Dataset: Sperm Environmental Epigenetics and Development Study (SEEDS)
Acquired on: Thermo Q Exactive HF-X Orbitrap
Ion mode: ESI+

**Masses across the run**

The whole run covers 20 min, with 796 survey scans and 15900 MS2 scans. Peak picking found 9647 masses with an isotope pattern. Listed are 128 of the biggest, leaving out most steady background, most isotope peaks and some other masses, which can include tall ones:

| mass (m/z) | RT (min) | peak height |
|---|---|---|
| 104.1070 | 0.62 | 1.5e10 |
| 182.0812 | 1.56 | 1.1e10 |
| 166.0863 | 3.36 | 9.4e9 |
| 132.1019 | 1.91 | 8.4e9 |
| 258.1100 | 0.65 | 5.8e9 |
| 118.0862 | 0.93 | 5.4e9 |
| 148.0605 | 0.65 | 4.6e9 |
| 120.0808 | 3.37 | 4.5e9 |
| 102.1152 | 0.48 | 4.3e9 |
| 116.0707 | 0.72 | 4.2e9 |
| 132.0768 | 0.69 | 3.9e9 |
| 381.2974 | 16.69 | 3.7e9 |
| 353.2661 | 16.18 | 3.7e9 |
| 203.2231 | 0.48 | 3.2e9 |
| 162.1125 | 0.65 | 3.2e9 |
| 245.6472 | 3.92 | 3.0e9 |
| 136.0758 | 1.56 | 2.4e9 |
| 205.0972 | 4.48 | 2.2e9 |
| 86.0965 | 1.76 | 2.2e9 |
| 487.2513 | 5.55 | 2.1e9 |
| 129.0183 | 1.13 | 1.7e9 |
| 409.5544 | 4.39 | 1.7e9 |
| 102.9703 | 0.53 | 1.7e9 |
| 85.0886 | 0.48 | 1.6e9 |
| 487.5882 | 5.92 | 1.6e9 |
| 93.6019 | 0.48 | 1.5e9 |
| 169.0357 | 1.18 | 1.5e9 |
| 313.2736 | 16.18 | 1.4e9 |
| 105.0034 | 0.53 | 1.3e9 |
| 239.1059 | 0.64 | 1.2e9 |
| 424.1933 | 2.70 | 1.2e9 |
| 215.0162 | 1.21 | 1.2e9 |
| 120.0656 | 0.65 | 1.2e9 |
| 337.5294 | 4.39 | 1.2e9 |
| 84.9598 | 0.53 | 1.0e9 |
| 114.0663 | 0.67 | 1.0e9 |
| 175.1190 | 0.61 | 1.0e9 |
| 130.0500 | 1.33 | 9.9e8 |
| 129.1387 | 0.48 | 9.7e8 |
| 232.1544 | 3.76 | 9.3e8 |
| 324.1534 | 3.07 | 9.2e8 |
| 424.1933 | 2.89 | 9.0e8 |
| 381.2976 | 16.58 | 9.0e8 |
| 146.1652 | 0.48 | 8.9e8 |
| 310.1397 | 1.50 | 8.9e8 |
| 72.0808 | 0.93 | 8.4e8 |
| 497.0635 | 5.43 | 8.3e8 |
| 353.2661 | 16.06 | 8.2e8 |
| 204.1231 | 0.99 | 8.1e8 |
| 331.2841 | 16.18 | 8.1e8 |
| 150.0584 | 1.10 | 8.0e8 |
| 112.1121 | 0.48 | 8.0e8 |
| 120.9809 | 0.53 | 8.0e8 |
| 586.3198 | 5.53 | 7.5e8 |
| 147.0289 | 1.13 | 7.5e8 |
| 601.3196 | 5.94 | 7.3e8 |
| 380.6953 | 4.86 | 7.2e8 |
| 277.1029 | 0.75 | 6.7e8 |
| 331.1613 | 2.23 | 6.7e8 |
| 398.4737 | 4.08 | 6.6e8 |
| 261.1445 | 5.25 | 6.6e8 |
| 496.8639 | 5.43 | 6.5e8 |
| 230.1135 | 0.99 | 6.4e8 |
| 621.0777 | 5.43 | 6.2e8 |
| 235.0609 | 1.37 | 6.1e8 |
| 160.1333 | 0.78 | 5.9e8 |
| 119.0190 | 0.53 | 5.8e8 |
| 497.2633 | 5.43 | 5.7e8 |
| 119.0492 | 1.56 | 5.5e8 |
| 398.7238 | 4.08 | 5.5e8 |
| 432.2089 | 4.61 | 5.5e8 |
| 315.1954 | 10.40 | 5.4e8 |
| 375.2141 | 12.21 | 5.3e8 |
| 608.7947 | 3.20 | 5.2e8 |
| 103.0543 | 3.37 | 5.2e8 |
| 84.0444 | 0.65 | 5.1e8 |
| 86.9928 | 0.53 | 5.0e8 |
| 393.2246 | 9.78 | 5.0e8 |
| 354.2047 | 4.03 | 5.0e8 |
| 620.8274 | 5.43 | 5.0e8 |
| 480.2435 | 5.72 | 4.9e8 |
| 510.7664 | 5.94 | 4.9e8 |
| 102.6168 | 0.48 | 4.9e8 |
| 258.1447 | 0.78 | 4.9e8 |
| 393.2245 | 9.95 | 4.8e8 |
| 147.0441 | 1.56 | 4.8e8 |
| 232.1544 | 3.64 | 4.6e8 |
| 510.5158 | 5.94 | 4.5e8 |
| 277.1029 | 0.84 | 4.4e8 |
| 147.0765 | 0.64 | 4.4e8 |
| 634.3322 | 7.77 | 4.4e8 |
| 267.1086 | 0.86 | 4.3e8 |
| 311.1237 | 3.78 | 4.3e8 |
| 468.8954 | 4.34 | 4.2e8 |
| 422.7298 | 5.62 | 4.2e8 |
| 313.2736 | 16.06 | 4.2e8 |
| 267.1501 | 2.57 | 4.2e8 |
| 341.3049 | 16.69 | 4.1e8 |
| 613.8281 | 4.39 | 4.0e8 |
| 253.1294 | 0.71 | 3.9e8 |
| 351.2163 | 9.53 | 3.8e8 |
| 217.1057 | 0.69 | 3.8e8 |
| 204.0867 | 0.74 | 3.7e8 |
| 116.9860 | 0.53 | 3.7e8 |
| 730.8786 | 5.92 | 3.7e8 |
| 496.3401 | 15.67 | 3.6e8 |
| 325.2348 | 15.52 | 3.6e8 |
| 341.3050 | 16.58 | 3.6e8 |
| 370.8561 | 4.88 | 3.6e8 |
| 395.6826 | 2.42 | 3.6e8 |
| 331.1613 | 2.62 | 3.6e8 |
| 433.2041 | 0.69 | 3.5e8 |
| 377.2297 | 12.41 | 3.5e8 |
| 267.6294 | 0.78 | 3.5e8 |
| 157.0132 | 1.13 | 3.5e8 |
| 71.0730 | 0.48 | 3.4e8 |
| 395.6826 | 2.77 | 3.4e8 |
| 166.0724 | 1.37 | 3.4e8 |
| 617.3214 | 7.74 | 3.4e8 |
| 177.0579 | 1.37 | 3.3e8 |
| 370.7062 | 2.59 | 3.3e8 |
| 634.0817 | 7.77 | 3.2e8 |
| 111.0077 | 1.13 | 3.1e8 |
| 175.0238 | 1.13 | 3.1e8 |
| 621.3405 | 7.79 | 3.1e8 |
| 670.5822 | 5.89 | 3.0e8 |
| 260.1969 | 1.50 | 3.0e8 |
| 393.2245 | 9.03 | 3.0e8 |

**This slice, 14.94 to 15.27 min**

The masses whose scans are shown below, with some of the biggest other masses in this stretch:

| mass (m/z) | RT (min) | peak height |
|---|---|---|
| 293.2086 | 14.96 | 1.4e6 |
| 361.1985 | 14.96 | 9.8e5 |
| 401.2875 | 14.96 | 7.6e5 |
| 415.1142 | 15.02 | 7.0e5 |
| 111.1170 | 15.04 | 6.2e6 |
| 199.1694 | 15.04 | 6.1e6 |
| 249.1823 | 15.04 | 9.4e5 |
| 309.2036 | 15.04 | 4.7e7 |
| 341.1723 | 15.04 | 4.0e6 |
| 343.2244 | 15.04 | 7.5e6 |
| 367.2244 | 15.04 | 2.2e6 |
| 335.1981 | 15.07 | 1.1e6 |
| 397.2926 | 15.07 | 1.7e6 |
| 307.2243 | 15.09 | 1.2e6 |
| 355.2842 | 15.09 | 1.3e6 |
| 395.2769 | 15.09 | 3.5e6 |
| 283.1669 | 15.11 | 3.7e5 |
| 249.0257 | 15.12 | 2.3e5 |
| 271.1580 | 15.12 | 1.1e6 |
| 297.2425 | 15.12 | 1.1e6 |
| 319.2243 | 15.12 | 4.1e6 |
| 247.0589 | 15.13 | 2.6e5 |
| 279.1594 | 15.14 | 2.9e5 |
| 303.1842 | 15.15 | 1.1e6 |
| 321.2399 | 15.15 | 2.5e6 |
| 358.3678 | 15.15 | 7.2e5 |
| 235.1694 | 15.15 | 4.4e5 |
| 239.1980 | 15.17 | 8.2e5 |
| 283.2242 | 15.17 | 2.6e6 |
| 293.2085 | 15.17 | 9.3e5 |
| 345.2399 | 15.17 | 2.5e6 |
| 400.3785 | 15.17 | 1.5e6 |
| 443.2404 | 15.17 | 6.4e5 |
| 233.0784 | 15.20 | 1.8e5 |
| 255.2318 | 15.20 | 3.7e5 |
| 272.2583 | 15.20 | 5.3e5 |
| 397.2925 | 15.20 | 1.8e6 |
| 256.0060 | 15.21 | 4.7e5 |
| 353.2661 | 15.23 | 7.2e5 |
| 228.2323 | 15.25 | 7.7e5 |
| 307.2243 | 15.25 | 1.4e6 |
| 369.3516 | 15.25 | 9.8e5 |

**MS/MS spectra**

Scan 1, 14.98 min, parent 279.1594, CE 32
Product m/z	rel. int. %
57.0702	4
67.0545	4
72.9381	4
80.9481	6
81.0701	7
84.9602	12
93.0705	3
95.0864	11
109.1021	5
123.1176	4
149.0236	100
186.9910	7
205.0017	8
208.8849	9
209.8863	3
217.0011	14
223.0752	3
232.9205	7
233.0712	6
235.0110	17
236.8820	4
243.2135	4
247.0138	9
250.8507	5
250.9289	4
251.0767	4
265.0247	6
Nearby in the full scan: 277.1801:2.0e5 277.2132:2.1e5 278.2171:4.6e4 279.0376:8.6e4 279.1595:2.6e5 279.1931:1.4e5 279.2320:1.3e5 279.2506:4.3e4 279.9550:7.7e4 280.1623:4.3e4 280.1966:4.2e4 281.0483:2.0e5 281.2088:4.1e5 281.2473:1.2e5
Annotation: Ion formula C16H23O4+; adduct and structure open. Confidence 0.99. Class: Benzene and substituted derivatives.
Possible structures for C16H22O4 [M+H]+ (probability):
Dibutyl phthalate, CCCCOC(=O)c1ccccc1C(=O)OCCCC, p=0.36
Diisobutyl phthalate, CC(C)COC(=O)c1ccccc1C(=O)OCC(C)C, p=0.08
O=C1CCC2(CC1)OOC1(O2)C2CC3CC(C2)CC1C3, p=0.03
none of these, p=0.53
Fragment ions:
149.0236 = C8H5O3+
109.1021 = C8H13+
95.0864 = C7H11+
81.0701 = C6H9+
57.0702 = C4H9+

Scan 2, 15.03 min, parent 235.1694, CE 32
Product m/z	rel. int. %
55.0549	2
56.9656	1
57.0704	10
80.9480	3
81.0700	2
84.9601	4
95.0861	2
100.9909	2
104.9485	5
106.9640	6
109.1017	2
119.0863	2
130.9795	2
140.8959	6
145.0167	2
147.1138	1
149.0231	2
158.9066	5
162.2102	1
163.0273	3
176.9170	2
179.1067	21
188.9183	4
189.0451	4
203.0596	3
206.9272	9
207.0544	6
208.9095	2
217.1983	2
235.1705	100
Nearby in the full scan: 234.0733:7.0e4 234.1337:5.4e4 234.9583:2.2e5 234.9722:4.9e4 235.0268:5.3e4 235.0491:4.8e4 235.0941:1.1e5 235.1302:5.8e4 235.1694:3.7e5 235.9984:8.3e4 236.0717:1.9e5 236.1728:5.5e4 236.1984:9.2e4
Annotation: Ion formula C15H23O2+; adduct and structure open. The spectrum may be mixed.

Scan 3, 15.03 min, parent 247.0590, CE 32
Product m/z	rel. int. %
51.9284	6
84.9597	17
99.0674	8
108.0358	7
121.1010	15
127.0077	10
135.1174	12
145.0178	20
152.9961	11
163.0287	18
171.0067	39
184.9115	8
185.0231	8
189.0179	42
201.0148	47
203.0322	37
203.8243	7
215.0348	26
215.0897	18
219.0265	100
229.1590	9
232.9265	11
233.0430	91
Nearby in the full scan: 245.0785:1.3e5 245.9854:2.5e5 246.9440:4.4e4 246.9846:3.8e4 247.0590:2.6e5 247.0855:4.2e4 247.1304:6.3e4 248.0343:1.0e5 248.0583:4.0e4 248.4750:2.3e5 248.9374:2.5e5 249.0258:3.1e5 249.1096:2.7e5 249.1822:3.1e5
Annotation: Unassigned.

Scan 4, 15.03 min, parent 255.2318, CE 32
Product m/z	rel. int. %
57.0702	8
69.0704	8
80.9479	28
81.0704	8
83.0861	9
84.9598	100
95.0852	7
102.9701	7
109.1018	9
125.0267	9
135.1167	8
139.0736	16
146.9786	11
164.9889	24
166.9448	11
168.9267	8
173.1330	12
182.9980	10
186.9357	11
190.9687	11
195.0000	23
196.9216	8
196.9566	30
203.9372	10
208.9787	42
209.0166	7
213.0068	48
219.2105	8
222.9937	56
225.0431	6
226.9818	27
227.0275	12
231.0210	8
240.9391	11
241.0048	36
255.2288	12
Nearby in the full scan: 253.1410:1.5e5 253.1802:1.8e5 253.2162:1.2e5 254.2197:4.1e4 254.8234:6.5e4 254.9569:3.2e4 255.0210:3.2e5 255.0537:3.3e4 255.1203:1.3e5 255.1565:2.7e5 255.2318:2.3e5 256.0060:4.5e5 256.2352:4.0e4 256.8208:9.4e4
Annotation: Tentative composition C16H31O2+. This spectrum alone may not be enough to confirm it. Much of the strong signal is not assigned to this ion. The spectrum may be mixed.

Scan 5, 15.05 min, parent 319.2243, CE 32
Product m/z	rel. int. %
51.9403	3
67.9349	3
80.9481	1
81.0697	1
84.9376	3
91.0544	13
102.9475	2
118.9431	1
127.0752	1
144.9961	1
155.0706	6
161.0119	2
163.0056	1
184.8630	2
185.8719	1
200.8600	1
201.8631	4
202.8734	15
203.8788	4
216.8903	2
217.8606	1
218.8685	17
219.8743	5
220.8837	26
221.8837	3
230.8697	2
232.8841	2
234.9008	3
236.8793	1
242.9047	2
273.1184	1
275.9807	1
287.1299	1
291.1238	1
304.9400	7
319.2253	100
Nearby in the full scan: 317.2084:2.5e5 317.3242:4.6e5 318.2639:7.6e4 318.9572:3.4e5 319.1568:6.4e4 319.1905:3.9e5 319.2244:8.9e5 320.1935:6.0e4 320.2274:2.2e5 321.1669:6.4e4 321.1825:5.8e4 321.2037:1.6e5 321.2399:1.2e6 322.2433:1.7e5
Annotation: Tentative composition C18H32NaO3+. Another ion of the same compound would help confirm this.

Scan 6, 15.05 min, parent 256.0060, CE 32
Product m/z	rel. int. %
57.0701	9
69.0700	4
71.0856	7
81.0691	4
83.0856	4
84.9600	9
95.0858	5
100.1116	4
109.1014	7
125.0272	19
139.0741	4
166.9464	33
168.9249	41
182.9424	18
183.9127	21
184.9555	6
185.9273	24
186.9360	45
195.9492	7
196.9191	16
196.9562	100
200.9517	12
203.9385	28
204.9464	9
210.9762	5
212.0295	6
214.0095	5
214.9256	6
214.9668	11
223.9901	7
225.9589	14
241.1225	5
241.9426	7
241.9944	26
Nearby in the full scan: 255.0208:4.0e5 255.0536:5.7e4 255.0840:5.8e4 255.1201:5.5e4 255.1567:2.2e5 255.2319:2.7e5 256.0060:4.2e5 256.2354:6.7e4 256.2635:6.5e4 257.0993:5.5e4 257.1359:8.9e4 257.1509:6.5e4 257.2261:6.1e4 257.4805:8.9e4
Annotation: Likely inorganic or metal-containing ion. Confidence 0.80.

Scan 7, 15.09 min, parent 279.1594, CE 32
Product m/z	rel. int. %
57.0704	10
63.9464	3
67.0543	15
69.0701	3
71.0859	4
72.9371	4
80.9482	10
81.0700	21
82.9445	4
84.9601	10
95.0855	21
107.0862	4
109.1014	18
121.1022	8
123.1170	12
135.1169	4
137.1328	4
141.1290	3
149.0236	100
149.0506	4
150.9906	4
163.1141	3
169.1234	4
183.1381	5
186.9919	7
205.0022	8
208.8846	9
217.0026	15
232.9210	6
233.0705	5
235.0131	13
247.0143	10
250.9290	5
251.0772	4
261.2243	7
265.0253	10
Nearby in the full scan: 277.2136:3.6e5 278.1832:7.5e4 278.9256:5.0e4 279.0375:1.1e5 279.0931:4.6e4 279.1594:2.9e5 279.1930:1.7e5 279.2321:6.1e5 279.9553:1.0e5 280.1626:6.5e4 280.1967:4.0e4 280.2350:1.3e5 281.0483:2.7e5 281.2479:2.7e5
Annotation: Ion formula C16H23O4+; adduct and structure open. Confidence 0.99. Class: Benzene and substituted derivatives.
Possible structures for C16H22O4 [M+H]+ (probability):
Dibutyl phthalate, CCCCOC(=O)c1ccccc1C(=O)OCCCC, p=0.10
Diisobutyl phthalate, CC(C)COC(=O)c1ccccc1C(=O)OCC(C)C, p=0.07
MEHP, CCCCC(CC)COC(=O)c1ccccc1C(=O)O, p=0.04
none of these, p=0.79
Fragment ions:
183.1381 = C11H19O2+ loss of C5H4O2
149.0236 = C8H5O3+
137.1328 = C10H17+
123.1170 = C9H15+
121.1022 = C9H13+
109.1014 = C8H13+
95.0855 = C7H11+
81.0700 = C6H9+
67.0543 = C5H7+
57.0704 = C4H9+

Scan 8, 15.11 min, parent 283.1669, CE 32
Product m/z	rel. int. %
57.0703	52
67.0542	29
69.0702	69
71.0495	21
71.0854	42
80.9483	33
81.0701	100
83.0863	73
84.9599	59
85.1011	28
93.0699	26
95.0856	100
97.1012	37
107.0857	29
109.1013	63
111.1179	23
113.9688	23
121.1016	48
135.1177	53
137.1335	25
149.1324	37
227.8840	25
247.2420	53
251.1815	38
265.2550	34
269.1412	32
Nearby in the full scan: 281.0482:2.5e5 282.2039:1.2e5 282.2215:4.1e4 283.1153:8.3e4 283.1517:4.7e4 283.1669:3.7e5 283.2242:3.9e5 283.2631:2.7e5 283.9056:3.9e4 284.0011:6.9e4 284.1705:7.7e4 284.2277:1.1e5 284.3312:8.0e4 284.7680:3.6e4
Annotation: Ion formula C17H24NaO2+; adduct and structure open. Another ion of the same compound would help confirm this. Confidence 0.98.
Fragment ions:
149.1324 = C11H17+
137.1335 = C10H17+
135.1177 = C10H15+
121.1016 = C9H13+
111.1179 = C8H15+
109.1013 = C8H13+
107.0857 = C8H11+
97.1012 = C7H13+
95.0856 = C7H11+
93.0699 = C7H9+
85.1011 = C6H13+
83.0863 = C6H11+
81.0701 = C6H9+
71.0854 = C5H11+
71.0495 = C4H7O+
69.0702 = C5H9+
67.0542 = C5H7+
57.0703 = C4H9+

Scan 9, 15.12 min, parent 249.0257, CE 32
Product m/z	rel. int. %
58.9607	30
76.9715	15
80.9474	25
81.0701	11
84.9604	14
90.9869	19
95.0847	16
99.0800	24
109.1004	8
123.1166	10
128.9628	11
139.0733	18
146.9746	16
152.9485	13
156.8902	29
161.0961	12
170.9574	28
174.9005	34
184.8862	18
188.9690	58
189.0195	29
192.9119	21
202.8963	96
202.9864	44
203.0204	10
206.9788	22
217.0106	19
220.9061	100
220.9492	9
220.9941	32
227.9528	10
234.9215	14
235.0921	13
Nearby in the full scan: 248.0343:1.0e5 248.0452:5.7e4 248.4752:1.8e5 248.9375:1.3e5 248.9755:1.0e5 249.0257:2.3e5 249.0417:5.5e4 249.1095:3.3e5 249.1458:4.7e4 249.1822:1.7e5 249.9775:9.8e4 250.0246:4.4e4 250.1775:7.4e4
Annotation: Likely inorganic or metal-containing ion. Confidence 0.80. The spectrum may be mixed.

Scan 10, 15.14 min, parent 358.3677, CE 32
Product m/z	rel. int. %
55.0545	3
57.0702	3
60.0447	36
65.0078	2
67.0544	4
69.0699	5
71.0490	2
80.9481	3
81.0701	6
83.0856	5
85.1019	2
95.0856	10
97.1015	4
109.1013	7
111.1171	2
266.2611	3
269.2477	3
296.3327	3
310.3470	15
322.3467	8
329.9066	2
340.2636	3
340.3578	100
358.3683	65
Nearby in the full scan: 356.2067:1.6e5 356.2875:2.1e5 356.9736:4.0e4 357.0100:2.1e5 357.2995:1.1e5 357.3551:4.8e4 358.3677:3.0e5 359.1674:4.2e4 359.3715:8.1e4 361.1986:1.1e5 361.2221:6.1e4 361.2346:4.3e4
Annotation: Ion C22H48NO2+, likely [M+H]+ of C22H47NO2; structure open. Confidence 0.98.
Fragment ions:
358.3683 = C22H48NO2+ precursor
340.3578 = C22H46NO+ loss of H2O
322.3467 = C22H44N+ loss of 2 H2O
310.3470 = C21H44N+ loss of CH4O2
109.1013 = C8H13+
95.0856 = C7H11+
83.0856 = C6H11+
81.0701 = C6H9+
69.0699 = C5H9+
67.0544 = C5H7+
60.0447 = C2H6NO+

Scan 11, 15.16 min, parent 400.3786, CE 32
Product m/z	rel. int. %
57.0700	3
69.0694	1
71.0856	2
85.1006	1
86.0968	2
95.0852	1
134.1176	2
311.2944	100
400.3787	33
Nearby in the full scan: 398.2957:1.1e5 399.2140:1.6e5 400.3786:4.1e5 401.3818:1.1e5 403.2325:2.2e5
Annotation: Ion C24H50NO3+, likely [M]+ of C24H50NO3; structure open. Confidence 0.83.
Possible structures for C24H50NO3 [M]+ (probability):
2-hydroxyethyl-dimethyl-(2-octadecanoyloxyethyl)azanium, CCCCCCCCCCCCCCCCCC(=O)OCC[N+](C)(C)CCO, p=0.49
none of these, p=0.51
Fragment ions:
400.3787 = C24H50NO3+ precursor
311.2944 = C20H39O2+ loss of C4H11NO

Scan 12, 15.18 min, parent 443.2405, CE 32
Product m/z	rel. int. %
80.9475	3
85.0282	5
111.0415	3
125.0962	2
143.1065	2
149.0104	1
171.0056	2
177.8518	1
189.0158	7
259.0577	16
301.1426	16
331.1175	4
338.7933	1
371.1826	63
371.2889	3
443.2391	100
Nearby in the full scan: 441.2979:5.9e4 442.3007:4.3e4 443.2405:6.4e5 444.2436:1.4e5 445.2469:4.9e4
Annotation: Ion C24H36NaO6+, likely [M+Na]+ of C24H36O6; structure open. Confidence 0.93. Class: Benzene and substituted derivatives.
Fragment ions:
443.2391 = C24H36NaO6+ precursor
371.1826 = C20H28NaO5+ loss of C4H8O
301.1426 = C18H21O4+
259.0577 = C12H12NaO5+
189.0158 = C8H6NaO4+
111.0415 = C4H8NaO2+
85.0282 = C4H5O2+

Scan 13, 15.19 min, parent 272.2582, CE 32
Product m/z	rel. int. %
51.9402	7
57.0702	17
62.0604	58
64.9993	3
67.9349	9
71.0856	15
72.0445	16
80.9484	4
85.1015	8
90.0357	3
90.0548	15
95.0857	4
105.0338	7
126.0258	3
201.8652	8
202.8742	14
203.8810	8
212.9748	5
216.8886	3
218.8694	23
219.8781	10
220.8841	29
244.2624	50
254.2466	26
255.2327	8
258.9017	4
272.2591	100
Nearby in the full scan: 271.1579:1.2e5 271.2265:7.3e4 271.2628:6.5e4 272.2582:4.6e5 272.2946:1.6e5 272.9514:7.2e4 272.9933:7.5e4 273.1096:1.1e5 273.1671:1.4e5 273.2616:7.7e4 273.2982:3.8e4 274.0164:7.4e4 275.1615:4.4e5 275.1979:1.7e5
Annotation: NAE 14:0, C16H33NO2, [M+H]+; N-acylethanolamine by its class-specific fragments.
Fragment ions:
272.2591 = C16H34NO2+ precursor
255.2327 = C16H31O2+ loss of NH3
95.0857 = C7H11+
90.0548 = C3H8NO2+
85.1015 = C6H13+
72.0445 = C3H6NO+
71.0856 = C5H11+
62.0604 = C2H8NO+
57.0702 = C4H9+

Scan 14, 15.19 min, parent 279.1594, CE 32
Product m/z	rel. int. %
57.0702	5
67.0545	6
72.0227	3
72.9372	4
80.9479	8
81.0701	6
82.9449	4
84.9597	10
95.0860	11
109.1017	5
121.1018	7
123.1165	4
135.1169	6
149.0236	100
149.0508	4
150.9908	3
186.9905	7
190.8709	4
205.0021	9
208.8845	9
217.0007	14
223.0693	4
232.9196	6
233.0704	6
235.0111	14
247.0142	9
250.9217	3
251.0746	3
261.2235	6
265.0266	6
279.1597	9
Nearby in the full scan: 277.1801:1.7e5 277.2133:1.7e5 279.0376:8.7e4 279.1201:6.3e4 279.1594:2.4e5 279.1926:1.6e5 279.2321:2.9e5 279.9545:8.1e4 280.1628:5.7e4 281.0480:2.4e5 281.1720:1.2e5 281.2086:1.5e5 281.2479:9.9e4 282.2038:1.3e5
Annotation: Ion formula C16H23O4+; adduct and structure open. Confidence 0.99. Class: Benzene and substituted derivatives.
Possible structures for C16H22O4 [M+H]+ (probability):
Dibutyl phthalate, CCCCOC(=O)c1ccccc1C(=O)OCCCC, p=0.36
Diisobutyl phthalate, CC(C)COC(=O)c1ccccc1C(=O)OCC(C)C, p=0.09
O=C1CCC2(CC1)OOC1(O2)C2CC3CC(C2)CC1C3, p=0.05
none of these, p=0.50
Fragment ions:
279.1597 = C16H23O4+ precursor
149.0236 = C8H5O3+
135.1169 = C10H15+
123.1165 = C9H15+
121.1018 = C9H13+
109.1017 = C8H13+
95.0860 = C7H11+
81.0701 = C6H9+
67.0545 = C5H7+
57.0702 = C4H9+

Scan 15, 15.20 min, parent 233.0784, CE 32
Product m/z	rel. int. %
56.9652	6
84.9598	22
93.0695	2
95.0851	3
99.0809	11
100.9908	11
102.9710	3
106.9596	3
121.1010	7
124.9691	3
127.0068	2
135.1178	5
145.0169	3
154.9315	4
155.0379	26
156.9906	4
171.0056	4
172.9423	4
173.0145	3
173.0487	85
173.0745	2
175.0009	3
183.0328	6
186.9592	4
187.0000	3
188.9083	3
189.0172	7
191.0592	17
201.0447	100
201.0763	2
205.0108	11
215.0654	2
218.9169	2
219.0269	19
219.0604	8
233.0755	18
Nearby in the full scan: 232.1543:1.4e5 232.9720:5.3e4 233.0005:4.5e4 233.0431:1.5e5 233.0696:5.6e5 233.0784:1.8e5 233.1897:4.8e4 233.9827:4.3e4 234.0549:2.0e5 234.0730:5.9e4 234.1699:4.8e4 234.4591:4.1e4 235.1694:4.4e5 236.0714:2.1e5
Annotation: Tentative composition C11H14NaO4+. This spectrum alone may not be enough to confirm it. Much of the strong signal is not assigned to this ion. The spectrum may be mixed.

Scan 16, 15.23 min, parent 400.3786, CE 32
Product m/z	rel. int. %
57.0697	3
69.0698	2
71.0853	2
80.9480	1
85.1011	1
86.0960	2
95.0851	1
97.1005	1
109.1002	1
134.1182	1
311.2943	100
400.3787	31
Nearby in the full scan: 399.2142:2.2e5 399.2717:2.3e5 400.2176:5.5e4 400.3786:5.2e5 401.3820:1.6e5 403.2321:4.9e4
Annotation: Ion C24H50NO3+, likely [M]+ of C24H50NO3; structure open. Confidence 0.83.
Possible structures for C24H50NO3 [M]+ (probability):
2-hydroxyethyl-dimethyl-(2-octadecanoyloxyethyl)azanium, CCCCCCCCCCCCCCCCCC(=O)OCC[N+](C)(C)CCO, p=0.49
none of these, p=0.51
Fragment ions:
400.3787 = C24H50NO3+ precursor
311.2943 = C20H39O2+ loss of C4H11NO

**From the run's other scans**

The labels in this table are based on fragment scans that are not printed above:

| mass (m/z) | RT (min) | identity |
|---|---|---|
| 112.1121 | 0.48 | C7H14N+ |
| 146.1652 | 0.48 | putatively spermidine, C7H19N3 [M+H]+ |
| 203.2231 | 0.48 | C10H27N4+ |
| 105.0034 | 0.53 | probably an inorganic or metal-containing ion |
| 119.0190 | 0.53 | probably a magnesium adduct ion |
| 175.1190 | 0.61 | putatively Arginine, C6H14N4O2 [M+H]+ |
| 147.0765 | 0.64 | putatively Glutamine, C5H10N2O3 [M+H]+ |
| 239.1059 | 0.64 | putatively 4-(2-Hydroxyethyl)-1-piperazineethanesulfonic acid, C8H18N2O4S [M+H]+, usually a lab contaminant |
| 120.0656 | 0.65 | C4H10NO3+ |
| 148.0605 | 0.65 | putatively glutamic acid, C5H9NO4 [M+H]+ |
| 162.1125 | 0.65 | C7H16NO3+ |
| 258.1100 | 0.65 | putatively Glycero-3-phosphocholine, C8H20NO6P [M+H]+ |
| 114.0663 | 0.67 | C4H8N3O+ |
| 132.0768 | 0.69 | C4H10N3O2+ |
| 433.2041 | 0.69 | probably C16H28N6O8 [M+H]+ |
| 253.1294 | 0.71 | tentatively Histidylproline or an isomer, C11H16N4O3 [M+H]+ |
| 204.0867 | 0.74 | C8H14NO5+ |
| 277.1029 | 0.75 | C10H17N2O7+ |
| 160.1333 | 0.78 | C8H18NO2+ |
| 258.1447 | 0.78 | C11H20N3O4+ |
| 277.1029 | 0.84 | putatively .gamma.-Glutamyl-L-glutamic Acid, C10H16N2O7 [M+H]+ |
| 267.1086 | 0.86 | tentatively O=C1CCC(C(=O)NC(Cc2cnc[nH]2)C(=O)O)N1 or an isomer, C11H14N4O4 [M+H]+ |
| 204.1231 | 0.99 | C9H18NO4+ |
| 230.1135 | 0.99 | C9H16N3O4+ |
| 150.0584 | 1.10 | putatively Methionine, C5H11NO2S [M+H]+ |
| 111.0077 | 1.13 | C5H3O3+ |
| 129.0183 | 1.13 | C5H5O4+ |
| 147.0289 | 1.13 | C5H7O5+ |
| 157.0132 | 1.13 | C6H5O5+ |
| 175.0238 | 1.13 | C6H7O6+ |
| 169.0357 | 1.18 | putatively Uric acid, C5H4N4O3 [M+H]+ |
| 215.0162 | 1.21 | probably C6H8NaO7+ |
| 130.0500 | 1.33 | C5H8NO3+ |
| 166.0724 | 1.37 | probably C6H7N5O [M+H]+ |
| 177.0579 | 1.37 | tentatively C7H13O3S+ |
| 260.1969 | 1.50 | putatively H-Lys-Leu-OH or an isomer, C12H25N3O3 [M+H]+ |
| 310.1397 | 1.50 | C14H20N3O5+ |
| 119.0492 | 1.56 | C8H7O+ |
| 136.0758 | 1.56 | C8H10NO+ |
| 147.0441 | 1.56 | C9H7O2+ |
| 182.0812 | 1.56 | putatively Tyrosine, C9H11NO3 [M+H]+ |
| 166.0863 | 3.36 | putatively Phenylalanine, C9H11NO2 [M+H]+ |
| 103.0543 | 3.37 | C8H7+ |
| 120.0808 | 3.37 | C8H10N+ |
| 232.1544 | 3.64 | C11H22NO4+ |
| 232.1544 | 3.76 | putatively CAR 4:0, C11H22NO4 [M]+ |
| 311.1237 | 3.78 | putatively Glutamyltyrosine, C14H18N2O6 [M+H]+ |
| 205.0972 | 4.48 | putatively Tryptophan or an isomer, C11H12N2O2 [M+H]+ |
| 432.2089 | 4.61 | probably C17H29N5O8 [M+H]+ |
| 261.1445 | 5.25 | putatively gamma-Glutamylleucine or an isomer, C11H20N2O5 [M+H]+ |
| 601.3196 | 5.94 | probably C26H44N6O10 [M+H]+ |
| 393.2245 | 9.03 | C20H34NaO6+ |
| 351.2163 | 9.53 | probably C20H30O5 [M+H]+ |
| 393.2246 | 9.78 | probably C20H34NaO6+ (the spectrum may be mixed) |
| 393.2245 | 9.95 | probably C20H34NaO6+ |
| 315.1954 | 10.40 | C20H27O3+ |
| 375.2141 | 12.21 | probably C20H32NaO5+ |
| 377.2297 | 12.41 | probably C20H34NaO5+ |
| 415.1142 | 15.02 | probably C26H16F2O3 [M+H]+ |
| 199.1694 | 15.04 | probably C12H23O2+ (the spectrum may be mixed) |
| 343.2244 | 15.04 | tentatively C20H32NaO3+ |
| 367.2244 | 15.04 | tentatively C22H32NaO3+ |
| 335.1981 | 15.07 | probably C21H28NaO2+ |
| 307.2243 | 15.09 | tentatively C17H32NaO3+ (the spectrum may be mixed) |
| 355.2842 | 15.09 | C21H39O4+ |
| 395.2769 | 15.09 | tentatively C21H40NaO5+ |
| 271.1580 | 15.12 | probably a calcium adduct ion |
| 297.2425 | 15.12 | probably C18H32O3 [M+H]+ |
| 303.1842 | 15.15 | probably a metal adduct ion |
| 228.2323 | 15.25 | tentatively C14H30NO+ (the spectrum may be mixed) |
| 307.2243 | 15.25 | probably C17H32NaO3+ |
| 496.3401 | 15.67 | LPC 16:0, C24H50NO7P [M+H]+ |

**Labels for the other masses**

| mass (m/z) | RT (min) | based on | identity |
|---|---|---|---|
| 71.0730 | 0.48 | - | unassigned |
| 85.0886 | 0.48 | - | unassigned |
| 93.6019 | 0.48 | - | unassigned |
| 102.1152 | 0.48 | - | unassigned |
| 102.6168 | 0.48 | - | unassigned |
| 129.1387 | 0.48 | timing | probably [M+H-NH3]+ of the molecule that gives 146.1652 (putatively spermidine) |
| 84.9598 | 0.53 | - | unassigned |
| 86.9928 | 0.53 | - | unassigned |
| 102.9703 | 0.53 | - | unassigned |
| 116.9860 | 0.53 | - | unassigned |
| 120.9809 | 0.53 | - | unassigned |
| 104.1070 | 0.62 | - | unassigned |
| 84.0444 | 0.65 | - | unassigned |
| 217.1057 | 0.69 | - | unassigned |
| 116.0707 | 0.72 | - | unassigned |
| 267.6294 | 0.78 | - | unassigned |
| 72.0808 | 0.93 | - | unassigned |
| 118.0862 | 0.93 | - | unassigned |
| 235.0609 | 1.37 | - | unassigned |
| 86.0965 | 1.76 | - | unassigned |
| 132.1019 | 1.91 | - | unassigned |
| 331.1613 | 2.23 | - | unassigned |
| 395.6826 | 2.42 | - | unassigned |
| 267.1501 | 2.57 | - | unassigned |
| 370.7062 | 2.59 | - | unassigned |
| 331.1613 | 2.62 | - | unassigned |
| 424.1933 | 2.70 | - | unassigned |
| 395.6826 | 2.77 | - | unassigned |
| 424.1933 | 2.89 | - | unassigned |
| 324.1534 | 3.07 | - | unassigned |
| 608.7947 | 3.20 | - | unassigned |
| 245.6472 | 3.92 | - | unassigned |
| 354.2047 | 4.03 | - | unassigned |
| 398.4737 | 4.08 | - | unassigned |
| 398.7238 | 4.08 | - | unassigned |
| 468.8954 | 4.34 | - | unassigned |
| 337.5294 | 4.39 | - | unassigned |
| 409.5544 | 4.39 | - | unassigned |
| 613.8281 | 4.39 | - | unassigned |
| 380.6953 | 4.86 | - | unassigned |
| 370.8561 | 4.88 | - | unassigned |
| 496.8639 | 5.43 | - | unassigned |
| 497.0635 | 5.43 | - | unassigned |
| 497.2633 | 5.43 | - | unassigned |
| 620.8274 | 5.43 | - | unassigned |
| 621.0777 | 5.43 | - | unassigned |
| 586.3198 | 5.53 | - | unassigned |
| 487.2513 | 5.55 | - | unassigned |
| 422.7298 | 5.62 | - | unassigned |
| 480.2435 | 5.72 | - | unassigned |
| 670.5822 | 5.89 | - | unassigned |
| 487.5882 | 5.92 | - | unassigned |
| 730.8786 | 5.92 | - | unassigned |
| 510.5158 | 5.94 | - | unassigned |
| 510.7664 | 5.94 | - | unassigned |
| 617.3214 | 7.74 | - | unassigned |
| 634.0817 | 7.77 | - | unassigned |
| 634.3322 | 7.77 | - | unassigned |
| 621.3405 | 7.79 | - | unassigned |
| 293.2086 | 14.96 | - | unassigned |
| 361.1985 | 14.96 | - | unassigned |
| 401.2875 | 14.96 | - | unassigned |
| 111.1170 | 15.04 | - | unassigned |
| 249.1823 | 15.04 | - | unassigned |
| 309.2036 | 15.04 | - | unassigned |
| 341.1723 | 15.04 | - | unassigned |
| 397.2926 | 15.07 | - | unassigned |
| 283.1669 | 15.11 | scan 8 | probably C17H24NaO2+ |
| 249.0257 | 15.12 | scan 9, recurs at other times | probably an inorganic or metal-containing ion (perhaps background, or a peak's tail) |
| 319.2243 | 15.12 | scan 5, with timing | probably [M+Na]+ of the molecule that gives 297.2425 (C18H32O3) |
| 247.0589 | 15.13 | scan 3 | unassigned |
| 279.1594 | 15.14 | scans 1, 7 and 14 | C16H23O4+ |
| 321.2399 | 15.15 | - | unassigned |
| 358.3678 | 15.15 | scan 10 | probably C22H47NO2 [M+H]+ |
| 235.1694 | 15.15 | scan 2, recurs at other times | probably C15H23O2+ (the spectrum may be mixed) (perhaps background, or a peak's tail) |
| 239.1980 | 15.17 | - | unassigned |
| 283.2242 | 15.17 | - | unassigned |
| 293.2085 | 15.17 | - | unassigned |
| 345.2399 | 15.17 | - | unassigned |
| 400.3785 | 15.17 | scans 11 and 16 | probably C24H50NO3 [M]+ |
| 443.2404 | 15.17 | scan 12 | probably C24H36O6 [M+Na]+ |
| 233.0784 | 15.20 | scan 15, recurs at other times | tentatively C11H14NaO4+ (the spectrum may be mixed) (perhaps background, or a peak's tail) |
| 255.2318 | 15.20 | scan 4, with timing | probably [M+H-NH3]+ of the molecule that gives 272.2583 (NAE 14:0) |
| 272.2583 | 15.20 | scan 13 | NAE 14:0, C16H33NO2 [M+H]+ |
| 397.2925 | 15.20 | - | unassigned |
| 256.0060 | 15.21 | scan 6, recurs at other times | probably an inorganic or metal-containing ion (perhaps background, or a peak's tail) |
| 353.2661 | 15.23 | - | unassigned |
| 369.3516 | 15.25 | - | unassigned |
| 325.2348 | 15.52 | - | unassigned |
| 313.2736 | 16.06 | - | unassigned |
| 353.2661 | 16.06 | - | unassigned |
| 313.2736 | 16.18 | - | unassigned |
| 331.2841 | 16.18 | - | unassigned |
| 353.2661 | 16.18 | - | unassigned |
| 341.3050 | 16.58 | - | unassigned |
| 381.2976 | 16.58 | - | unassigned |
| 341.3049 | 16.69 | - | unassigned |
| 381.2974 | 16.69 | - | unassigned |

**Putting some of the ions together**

- At 0.48 min, 2 masses probably come from one molecule, putatively spermidine (C7H19N3): 146.1652 [M+H]+ and 129.1387 [M+H-NH3]+.
- At 15.12 min, 2 masses probably come from one molecule, C18H32O3: 297.2425 [M+H]+ and 319.2243 [M+Na]+.
- At 15.20 min, 2 masses probably come from one molecule, NAE 14:0 (C16H33NO2): 272.2583 [M+H]+ and 255.2318 [M+H-NH3]+.